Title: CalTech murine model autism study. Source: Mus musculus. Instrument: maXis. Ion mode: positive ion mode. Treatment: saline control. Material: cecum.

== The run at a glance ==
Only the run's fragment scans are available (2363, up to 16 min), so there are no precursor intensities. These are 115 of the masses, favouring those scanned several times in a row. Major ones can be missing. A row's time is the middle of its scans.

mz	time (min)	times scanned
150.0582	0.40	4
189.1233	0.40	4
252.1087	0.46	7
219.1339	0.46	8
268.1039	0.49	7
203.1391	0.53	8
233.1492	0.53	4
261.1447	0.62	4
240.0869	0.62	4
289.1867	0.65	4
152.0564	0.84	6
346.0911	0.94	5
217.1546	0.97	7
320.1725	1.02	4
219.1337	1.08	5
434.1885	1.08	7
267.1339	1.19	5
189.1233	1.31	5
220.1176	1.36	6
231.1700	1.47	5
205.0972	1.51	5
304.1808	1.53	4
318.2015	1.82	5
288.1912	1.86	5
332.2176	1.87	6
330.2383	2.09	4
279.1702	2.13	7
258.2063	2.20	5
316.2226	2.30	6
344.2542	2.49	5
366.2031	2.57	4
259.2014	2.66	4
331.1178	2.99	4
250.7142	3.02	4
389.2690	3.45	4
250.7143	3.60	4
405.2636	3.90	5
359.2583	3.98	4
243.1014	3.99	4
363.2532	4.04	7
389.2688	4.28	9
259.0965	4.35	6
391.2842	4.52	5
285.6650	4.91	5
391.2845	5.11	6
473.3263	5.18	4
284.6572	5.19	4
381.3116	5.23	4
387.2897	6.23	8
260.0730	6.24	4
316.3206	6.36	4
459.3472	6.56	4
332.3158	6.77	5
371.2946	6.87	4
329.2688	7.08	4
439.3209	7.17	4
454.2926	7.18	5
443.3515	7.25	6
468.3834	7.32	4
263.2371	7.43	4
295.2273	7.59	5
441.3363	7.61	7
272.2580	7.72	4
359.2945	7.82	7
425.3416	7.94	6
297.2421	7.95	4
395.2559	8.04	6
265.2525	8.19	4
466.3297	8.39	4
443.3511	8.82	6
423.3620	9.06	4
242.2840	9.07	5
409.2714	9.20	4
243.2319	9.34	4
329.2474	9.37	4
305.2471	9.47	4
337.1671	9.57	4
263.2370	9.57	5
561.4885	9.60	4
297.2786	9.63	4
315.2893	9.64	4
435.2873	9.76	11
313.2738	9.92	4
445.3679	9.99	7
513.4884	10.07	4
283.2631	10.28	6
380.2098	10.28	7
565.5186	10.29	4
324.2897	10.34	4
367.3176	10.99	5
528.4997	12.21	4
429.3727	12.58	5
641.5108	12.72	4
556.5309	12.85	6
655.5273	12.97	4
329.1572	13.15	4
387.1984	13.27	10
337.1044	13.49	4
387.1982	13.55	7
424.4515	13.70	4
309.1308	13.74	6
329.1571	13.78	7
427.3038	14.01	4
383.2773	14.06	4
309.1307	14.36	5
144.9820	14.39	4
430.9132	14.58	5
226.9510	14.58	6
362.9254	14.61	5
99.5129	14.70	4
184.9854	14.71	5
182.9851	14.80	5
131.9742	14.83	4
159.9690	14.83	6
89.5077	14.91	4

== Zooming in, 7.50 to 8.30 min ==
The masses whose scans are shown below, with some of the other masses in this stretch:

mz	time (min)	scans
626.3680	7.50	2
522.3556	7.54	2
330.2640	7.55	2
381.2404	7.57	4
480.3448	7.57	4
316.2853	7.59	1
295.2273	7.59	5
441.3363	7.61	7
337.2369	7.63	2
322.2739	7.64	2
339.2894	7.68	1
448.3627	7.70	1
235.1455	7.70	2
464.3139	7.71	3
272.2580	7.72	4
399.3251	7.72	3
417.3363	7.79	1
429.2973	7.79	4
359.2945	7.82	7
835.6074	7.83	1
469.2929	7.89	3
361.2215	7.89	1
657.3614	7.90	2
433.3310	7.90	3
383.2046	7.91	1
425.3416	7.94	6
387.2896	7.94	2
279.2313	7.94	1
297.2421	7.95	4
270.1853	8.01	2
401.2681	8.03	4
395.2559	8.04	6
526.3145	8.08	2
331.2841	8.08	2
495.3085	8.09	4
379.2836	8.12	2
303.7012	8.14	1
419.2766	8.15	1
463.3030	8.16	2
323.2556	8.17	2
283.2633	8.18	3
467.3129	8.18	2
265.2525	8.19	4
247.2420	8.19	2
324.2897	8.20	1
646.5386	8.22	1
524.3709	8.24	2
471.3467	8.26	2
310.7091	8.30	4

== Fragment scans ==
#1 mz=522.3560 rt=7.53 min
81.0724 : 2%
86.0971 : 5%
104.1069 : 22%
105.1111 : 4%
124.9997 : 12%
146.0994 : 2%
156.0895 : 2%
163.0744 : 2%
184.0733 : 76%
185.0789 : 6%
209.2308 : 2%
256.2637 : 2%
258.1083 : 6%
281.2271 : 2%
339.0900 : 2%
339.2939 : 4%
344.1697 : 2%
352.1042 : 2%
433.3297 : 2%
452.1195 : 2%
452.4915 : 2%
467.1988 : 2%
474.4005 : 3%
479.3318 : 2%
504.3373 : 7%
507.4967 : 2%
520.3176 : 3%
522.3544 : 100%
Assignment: LPC 18:1, C26H52NO7P, [M+H]+; lysophosphatidylcholine by its class-specific fragments.
Peaks:
- m/z 86.0971 C5H12N+
- m/z 104.1069 C5H14NO+
- m/z 124.9997 C2H6O4P+
- m/z 184.0733 C5H15NO4P+
- m/z 522.3544 precursor

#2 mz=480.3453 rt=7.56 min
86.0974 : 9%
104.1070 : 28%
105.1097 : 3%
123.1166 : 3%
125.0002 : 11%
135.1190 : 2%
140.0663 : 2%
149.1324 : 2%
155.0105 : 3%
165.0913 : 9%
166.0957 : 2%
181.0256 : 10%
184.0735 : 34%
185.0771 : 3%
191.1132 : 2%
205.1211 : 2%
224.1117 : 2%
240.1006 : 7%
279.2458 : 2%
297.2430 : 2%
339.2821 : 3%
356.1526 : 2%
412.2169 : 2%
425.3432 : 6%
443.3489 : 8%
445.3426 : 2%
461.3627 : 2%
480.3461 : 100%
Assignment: Ion C24H51NO6P+, likely [M+H]+ of C24H50NO6P; structure open. Estimated probability 0.92.
Peaks:
- m/z 104.1070 C5H14NO+
- m/z 123.1166 C9H15+
- m/z 125.0002 C2H6O4P+
- m/z 149.1324 C11H17+
- m/z 155.0105 C3H8O5P+
- m/z 165.0913 C10H13O2+
- m/z 181.0256 C5H10O5P+
- m/z 184.0735 C5H15NO4P+
- m/z 297.2430 C18H33O3+
- m/z 480.3461 precursor

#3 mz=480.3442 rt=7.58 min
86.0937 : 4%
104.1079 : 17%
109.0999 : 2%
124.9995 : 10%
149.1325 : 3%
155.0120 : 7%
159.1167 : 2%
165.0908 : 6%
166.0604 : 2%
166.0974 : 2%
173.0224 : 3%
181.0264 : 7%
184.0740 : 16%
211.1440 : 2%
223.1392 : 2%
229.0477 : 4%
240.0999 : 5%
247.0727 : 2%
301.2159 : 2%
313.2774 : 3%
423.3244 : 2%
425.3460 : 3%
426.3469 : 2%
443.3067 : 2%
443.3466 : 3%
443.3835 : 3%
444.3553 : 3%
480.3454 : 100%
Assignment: The ion is C24H51NO6P+. Estimated probability 1.00. Class: Glycerophospholipids.
Peaks:
- m/z 104.1079 C5H14NO+
- m/z 124.9995 C2H6O4P+
- m/z 149.1325 C11H17+
- m/z 159.1167 C12H15+
- m/z 165.0908 C10H13O2+
- m/z 181.0264 C5H10O5P+
- m/z 184.0740 C5H15NO4P+
- m/z 240.0999 C8H19NO5P+
- m/z 247.0727 C10H16O5P+
- m/z 423.3244 C22H48O5P+ (loss of C2H3NO)
- m/z 480.3454 precursor

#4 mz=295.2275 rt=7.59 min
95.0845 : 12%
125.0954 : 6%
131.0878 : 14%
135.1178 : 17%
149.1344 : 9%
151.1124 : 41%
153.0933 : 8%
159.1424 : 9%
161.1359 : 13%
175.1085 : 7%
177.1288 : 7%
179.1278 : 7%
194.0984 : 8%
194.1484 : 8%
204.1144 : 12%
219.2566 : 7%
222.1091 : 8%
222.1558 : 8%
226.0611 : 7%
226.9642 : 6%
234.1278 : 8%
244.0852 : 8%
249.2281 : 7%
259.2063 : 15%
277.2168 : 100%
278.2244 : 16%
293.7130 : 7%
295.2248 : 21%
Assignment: The ion is C18H31O3+. Estimated probability 0.95.
Peaks:
- m/z 95.0845 C7H11+
- m/z 125.0954 C8H13O+
- m/z 151.1124 C10H15O+
- m/z 259.2063 C18H27O+ (loss of 2 H2O)
- m/z 277.2168 C18H29O2+ (loss of H2O)
- m/z 278.2244 C18H30O2+•
- m/z 295.2248 precursor

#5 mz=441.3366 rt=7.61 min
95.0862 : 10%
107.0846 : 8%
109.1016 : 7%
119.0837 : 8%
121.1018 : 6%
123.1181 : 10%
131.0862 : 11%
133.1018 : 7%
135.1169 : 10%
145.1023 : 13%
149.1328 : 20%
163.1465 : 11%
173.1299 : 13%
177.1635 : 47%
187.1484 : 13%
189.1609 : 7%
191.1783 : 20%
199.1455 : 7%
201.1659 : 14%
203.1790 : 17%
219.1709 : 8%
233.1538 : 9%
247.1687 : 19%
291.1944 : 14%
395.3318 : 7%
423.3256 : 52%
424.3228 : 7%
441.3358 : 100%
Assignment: The ion is C29H45O3+. Estimated probability 1.00.
Peaks:
- m/z 95.0862 C7H11+
- m/z 107.0846 C8H11+
- m/z 109.1016 C8H13+
- m/z 121.1018 C9H13+
- m/z 131.0862 C10H11+
- m/z 133.1018 C10H13+
- m/z 135.1169 C10H15+
- m/z 149.1328 C11H17+
- m/z 177.1635 C13H21+
- m/z 187.1484 C14H19+
- m/z 191.1783 C14H23+
- m/z 203.1790 C15H23+
- m/z 233.1538 C15H21O2+
- m/z 247.1687 C16H23O2+
- m/z 291.1944 C18H27O3+
- m/z 395.3318 C28H43O+ (loss of CH2O2)
- m/z 423.3256 C29H43O2+ (loss of H2O)
- m/z 441.3358 precursor

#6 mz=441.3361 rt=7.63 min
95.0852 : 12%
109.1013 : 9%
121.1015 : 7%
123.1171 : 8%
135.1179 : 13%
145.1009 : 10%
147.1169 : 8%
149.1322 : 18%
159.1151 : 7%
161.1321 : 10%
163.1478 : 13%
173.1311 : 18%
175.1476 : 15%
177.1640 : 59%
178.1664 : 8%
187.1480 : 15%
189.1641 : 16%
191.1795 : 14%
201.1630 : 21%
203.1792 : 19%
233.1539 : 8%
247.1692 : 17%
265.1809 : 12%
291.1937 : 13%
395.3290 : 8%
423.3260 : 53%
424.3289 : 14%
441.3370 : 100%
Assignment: The ion is C29H45O3+. Estimated probability 1.00.
Peaks:
- m/z 95.0852 C7H11+
- m/z 109.1013 C8H13+
- m/z 121.1015 C9H13+
- m/z 123.1171 C9H15+
- m/z 145.1009 C11H13+
- m/z 147.1169 C11H15+
- m/z 149.1322 C11H17+
- m/z 161.1321 C12H17+
- m/z 163.1478 C12H19+
- m/z 175.1476 C13H19+
- m/z 177.1640 C13H21+
- m/z 187.1480 C14H19+
- m/z 189.1641 C14H21+
- m/z 191.1795 C14H23+
- m/z 201.1630 C15H21+
- m/z 203.1792 C15H23+
- m/z 233.1539 C15H21O2+
- m/z 247.1692 C16H23O2+
- m/z 395.3290 C28H43O+ (loss of CH2O2)
- m/z 423.3260 C29H43O2+ (loss of H2O)
- m/z 441.3370 precursor

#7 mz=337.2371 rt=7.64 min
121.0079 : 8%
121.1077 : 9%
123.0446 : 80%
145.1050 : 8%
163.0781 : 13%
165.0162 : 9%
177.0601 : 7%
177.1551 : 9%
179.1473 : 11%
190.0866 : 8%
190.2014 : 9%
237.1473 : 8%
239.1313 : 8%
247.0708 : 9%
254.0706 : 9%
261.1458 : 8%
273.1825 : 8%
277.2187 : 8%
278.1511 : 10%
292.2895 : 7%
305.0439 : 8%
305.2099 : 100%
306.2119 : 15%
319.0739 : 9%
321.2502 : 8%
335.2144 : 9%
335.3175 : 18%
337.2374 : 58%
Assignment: The ion is C20H33O4+. Estimated probability 0.98.
Peaks:
- m/z 123.0446 C7H7O2+
- m/z 305.2099 C19H29O3+ (loss of CH4O)
- m/z 337.2374 precursor

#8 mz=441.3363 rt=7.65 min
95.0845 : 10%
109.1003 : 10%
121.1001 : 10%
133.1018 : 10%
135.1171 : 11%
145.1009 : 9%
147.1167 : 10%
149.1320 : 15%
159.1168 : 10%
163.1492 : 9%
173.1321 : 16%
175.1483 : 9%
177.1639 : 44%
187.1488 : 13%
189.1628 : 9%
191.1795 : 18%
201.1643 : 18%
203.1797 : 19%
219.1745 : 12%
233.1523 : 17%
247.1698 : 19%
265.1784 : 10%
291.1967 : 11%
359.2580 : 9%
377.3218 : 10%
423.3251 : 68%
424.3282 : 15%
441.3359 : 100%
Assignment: The ion is C29H45O3+. Estimated probability 1.00.
Peaks:
- m/z 95.0845 C7H11+
- m/z 109.1003 C8H13+
- m/z 121.1001 C9H13+
- m/z 133.1018 C10H13+
- m/z 135.1171 C10H15+
- m/z 145.1009 C11H13+
- m/z 147.1167 C11H15+
- m/z 149.1320 C11H17+
- m/z 159.1168 C12H15+
- m/z 173.1321 C13H17+
- m/z 175.1483 C13H19+
- m/z 177.1639 C13H21+
- m/z 187.1488 C14H19+
- m/z 189.1628 C14H21+
- m/z 191.1795 C14H23+
- m/z 201.1643 C15H21+
- m/z 203.1797 C15H23+
- m/z 219.1745 C15H23O+
- m/z 247.1698 C16H23O2+
- m/z 359.2580 C23H35O3+ (loss of C6H10)
- m/z 423.3251 C29H43O2+ (loss of H2O)
- m/z 441.3359 precursor

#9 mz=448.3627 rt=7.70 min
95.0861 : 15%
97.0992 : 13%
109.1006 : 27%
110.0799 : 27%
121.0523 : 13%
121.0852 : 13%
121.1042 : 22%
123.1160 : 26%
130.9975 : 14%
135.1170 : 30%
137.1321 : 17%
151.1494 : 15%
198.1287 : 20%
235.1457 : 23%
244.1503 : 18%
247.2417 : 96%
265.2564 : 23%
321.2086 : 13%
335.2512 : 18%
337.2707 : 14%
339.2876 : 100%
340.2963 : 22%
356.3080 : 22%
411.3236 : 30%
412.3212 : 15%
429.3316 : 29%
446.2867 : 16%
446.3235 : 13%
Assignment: Ion C24H50NO6+, likely [M+NH4]+ of C24H46O6; structure open.

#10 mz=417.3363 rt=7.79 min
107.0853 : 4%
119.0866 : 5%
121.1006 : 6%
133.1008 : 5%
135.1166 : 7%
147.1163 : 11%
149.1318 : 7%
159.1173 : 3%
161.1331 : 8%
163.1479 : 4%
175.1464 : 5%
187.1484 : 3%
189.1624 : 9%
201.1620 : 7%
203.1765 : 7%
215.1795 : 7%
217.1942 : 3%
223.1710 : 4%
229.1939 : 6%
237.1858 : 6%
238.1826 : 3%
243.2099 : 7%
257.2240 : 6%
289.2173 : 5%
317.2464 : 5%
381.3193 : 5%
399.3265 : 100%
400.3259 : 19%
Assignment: The ion is C27H45O3+. Estimated probability 1.00. Class: Steroids and steroid derivatives.
Ranked candidates:
- 3beta,7beta-Dihydroxy-5beta-cholestan-26-oic acid, CC(CCCC(C)C1CCC2C3C(O)CC4CC(O)CCC4(C)C3CCC12C)C(=O)O as [M+H-H2O]+ (15%)
- 3beta,12alpha-Dihydroxy-5beta-cholestan-26-oic acid, CC(CCCC(C)C1CCC2C3CCC4CC(O)CCC4(C)C3CC(O)C12C)C(=O)O as [M+H-H2O]+ (5%)
- 3-hydroxy-5-cholestenoic acid, CC(CCCC(C)C1CCC2C3CC=C4CC(O)CCC4(C)C3CCC12C)C(=O)O as [M+H]+ (4%)
- something else (76%)
Peaks:
- m/z 107.0853 C8H11+
- m/z 121.1006 C9H13+
- m/z 133.1008 C10H13+
- m/z 135.1166 C10H15+
- m/z 147.1163 C11H15+
- m/z 149.1318 C11H17+
- m/z 161.1331 C12H17+
- m/z 163.1479 C12H19+
- m/z 215.1795 C16H23+
- m/z 229.1939 C17H25+
- m/z 243.2099 C18H27+
- m/z 317.2464 C21H33O2+
- m/z 399.3265 C27H43O2+ (loss of H2O)

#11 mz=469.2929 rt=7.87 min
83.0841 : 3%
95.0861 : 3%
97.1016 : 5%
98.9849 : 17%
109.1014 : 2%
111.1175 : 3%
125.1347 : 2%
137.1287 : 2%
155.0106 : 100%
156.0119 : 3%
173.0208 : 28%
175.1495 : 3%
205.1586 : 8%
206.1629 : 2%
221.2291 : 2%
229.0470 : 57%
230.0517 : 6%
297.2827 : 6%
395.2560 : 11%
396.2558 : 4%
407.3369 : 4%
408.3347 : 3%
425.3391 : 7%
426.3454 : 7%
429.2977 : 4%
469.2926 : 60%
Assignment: Lipid LPG O-16:1 (C22H45O8P, [M+H]+); chains and positions are not fixed. Estimated probability 0.92.
Peaks:
- m/z 97.1016 C7H13+
- m/z 98.9849 H4O4P+
- m/z 155.0106 C3H8O5P+
- m/z 173.0208 C3H10O6P+
- m/z 205.1586 C14H21O+
- m/z 229.0470 C6H14O7P+
- m/z 395.2560 C19H40O6P+ (loss of C3H6O2)
- m/z 469.2926 precursor

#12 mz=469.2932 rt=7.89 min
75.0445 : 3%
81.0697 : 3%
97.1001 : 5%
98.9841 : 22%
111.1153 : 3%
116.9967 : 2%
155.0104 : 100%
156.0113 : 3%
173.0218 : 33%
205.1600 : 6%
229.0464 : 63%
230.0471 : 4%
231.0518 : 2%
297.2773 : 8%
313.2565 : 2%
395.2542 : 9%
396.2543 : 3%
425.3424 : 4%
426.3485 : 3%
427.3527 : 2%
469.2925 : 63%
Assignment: Lipid LPG O-16:1 (C22H45O8P, [M+H]+); chains and positions are not fixed. Estimated probability 0.92.
Peaks:
- m/z 98.9841 H4O4P+
- m/z 155.0104 C3H8O5P+
- m/z 173.0218 C3H10O6P+
- m/z 229.0464 C6H14O7P+
- m/z 395.2542 C19H40O6P+ (loss of C3H6O2)
- m/z 469.2925 precursor

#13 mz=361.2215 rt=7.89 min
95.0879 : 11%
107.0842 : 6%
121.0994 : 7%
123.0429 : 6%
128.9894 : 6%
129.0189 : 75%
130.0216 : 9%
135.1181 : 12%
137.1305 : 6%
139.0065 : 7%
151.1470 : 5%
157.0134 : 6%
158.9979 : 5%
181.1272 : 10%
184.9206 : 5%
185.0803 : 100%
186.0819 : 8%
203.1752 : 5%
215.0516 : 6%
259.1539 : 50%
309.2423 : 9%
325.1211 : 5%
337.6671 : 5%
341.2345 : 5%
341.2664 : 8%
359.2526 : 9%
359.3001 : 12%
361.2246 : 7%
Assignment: [M+H]+ of C18H32O7; best candidate, uncertain: Tributyl citrate, CCCCOC(=O)CC(O)(CC(=O)OCCCC)C(=O)OCCCC. This scan alone may not settle the call. Estimated probability 0.53.
Ranked candidates for C18H32O7 [M+H]+:
- Tributyl citrate, CCCCOC(=O)CC(O)(CC(=O)OCCCC)C(=O)OCCCC (53%)
- CCCCOC(=O)CC(O)(CC(=O)OCC(C)C)C(=O)OCCCC (18%)
- tris(2-methylpropyl) 2-hydroxypropane-1,2,3-tricarboxylate, CC(C)COC(=O)CC(O)(CC(=O)OCC(C)C)C(=O)OCC(C)C (7%)
- CCCCCCOC(=O)CC(O)(CC(=O)OCCCCCC)C(=O)O (3%)
- CCCCOC(=O)CC(O)(CC(=O)OCC(C)C)C(=O)OCC(C)C (3%)
- something else (16%)
Peaks:
- m/z 129.0189 C5H5O4+
- m/z 157.0134 C6H5O5+
- m/z 185.0803 C9H13O4+
- m/z 259.1539 C13H23O5+
- m/z 361.2246 precursor

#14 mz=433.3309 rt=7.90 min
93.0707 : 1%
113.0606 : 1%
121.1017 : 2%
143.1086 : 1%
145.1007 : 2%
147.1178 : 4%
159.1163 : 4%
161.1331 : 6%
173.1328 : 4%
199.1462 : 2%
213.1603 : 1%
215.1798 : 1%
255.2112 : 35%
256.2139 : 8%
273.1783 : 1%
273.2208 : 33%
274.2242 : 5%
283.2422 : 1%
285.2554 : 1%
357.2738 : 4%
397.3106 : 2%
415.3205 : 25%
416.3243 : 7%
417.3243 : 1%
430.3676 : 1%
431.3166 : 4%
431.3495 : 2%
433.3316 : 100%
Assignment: Ion C27H45O4+, likely [M+H]+ of C27H44O4; structure open. Estimated probability 0.96.
Peaks:
- m/z 121.1017 C9H13+
- m/z 145.1007 C11H13+
- m/z 159.1163 C12H15+
- m/z 161.1331 C12H17+
- m/z 173.1328 C13H17+
- m/z 255.2112 C19H27+
- m/z 273.2208 C19H29O+
- m/z 397.3106 C27H41O2+ (loss of 2 H2O)
- m/z 415.3205 C27H43O3+ (loss of H2O)
- m/z 433.3316 precursor

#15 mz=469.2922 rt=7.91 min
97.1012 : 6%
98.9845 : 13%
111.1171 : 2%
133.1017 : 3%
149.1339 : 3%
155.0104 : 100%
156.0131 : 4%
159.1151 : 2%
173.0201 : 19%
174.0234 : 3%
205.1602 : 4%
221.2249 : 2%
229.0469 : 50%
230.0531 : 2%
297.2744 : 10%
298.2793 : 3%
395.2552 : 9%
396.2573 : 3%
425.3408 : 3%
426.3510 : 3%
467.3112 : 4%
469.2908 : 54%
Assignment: Lipid LPG O-16:1 (C22H45O8P, [M+H]+); chains and positions are not fixed. Estimated probability 0.92.
Peaks:
- m/z 97.1012 C7H13+
- m/z 98.9845 H4O4P+
- m/z 155.0104 C3H8O5P+
- m/z 173.0201 C3H10O6P+
- m/z 229.0469 C6H14O7P+
- m/z 395.2552 C19H40O6P+ (loss of C3H6O2)
- m/z 469.2908 precursor

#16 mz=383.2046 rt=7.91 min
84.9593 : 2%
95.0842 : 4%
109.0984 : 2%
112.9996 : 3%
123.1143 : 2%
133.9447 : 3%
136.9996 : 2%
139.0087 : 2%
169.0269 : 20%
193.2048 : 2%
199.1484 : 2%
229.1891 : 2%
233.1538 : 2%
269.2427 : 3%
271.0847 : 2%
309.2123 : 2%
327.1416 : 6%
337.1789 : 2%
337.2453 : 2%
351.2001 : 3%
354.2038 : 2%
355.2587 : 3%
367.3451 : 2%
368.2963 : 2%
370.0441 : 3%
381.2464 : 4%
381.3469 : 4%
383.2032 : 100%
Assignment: Comes out with scan 13, and the two masses fit one molecule, C18H32O7, as [M+H]+ there and [M+Na]+ here. That would make the ion C18H32NaO7+.

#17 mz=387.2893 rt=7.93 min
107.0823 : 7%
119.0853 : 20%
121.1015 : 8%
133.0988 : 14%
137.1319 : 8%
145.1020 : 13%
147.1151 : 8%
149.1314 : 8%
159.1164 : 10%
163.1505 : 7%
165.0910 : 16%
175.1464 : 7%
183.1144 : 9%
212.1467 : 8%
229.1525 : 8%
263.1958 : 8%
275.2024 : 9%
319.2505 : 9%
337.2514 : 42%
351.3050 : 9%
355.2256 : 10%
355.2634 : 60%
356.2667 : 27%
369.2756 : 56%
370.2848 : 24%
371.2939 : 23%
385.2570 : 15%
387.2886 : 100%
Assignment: The ion is C25H39O3+.

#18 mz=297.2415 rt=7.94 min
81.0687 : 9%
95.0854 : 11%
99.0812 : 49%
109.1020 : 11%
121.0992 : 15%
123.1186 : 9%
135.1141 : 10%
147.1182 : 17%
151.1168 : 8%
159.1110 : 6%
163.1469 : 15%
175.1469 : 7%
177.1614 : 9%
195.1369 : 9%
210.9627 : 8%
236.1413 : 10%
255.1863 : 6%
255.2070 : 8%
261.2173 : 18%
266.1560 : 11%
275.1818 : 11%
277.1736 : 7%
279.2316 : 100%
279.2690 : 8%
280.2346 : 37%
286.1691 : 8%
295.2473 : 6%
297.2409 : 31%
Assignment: The ion is C18H33O3+. Estimated probability 0.93.
Peaks:
- m/z 95.0854 C7H11+
- m/z 99.0812 C6H11O+
- m/z 109.1020 C8H13+
- m/z 195.1369 C12H19O2+
- m/z 279.2316 C18H31O2+ (loss of H2O)
- m/z 297.2409 precursor

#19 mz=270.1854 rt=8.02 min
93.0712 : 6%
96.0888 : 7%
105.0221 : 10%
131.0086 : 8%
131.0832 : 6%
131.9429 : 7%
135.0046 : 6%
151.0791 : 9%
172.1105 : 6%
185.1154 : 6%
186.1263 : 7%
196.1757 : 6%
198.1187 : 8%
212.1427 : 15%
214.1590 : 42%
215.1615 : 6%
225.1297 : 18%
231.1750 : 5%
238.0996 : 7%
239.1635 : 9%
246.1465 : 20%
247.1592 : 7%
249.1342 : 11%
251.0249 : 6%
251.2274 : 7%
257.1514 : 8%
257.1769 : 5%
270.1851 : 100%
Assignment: Ion formula probably C18H24NO+.

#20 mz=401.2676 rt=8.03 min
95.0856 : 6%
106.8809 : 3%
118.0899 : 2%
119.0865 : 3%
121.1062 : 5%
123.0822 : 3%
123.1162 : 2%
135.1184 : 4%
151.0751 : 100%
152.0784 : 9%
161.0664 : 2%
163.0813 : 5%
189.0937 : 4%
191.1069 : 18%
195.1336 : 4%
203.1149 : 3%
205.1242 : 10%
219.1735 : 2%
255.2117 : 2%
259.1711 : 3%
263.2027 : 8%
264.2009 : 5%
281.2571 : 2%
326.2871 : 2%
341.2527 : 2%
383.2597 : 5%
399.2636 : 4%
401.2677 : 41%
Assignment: [M+H]+ of C25H36O4; best candidate, uncertain: 11'-carboxy-gamma-tocotrienol, CC(=CCCC1(C)CCc2cc(O)c(C)c(C)c2O1)CCC=C(C)CCC(=O)O. Estimated probability 0.50.
Ranked candidates for C25H36O4 [M+H]+:
- 11'-carboxy-gamma-tocotrienol, CC(=CCCC1(C)CCc2cc(O)c(C)c(C)c2O1)CCC=C(C)CCC(=O)O (50%)
- something else (50%)
Peaks:
- m/z 95.0856 C7H11+
- m/z 151.0751 C9H11O2+
- m/z 191.1069 C12H15O2+
- m/z 401.2677 precursor

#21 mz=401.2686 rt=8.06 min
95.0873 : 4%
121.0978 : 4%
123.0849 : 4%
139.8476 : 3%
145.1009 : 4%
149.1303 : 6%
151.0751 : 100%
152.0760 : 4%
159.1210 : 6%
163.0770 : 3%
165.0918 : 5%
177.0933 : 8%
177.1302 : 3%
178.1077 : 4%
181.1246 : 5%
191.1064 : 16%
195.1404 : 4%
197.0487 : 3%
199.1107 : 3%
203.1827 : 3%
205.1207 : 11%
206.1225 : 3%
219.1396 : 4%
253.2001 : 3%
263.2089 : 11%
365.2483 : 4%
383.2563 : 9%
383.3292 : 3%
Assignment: Ion C25H37O4+, likely [M+H]+ of C25H36O4; structure open. This scan alone may not settle the call. Estimated probability 0.82.
Ranked candidates for C25H36O4 [M+H]+:
- 11'-carboxy-gamma-tocotrienol, CC(=CCCC1(C)CCc2cc(O)c(C)c(C)c2O1)CCC=C(C)CCC(=O)O (39%)
- CCOC(=O)C(=CCCC(C)=CCc1cc(OC)ccc1OC)CCC=C(C)C (3%)
- something else (58%)
Peaks:
- m/z 151.0751 C9H11O2+
- m/z 165.0918 C10H13O2+
- m/z 191.1064 C12H15O2+
- m/z 365.2483 C25H33O2+ (loss of 2 H2O)
- m/z 383.2563 C25H35O3+ (loss of H2O)

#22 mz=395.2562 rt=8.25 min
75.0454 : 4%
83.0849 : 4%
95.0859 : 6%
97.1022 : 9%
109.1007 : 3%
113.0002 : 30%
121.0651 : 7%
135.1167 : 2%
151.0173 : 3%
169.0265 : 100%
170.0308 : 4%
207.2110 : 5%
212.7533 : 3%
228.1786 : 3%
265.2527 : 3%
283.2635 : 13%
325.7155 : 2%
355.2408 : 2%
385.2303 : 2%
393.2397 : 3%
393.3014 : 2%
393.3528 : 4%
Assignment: Fragments with one fitting formula: 121.0651 C8H9O+, 95.0859 C7H11+. No confident formula. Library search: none.

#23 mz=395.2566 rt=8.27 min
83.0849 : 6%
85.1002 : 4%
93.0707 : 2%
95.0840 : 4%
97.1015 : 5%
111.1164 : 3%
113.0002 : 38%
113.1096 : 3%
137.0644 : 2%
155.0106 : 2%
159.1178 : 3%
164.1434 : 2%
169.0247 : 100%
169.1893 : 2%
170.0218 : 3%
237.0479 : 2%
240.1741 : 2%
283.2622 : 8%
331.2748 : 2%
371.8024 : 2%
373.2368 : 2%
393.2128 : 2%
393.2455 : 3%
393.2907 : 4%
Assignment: Fragments with one fitting formula: 169.0247 C6H5N2O4+, 97.1015 C7H13+, 83.0849 C6H11+. No confident formula. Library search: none.

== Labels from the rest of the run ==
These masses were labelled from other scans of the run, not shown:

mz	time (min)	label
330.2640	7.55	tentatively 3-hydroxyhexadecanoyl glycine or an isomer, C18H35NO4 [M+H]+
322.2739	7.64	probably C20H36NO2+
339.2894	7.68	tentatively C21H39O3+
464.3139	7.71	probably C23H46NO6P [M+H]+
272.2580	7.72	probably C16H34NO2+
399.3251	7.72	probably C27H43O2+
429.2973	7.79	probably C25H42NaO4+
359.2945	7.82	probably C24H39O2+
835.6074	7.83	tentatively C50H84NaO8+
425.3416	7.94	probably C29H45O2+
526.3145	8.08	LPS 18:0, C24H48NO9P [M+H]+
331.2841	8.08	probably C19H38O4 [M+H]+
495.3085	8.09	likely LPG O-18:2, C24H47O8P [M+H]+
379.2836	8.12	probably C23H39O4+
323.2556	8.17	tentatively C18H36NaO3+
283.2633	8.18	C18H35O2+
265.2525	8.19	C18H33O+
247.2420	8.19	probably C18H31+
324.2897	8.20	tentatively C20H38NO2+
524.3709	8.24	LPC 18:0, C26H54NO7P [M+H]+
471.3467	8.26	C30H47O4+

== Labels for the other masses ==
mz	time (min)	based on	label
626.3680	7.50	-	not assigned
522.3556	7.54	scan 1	LPC 18:1, C26H52NO7P [M+H]+
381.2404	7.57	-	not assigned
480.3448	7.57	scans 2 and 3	probably C24H50NO6P [M+H]+
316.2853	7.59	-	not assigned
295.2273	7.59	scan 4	C18H31O3+
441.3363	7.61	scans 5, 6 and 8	C29H45O3+
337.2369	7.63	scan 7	C20H33O4+
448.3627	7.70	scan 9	probably C24H46O6 [M+NH4]+
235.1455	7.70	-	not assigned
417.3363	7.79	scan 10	C27H45O3+
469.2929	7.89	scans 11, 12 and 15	LPG O-16:1, C22H45O8P [M+H]+
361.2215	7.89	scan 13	tentatively Tributyl citrate, C18H32O7 [M+H]+, usually a lab contaminant
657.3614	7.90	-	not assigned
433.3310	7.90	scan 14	probably C27H44O4 [M+H]+
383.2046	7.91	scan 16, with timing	probably [M+Na]+ of the molecule that gives 361.2215 (tentatively Tributyl citrate), usually a lab contaminant
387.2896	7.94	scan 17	probably C25H39O3+
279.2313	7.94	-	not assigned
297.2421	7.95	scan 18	C18H33O3+
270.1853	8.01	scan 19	tentatively C18H24NO+
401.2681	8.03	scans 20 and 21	tentatively 11'-carboxy-gamma-tocotrienol, C25H36O4 [M+H]+
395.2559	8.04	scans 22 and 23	not assigned
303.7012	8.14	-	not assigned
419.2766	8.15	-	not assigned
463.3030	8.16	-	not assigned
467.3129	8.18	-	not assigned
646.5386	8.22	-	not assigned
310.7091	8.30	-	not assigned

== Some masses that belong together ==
- At 7.89 min, 2 masses probably come from one molecule, tentatively Tributyl citrate (C18H32O7), usually a lab contaminant: 361.2215 [M+H]+ and 383.2046 [M+Na]+.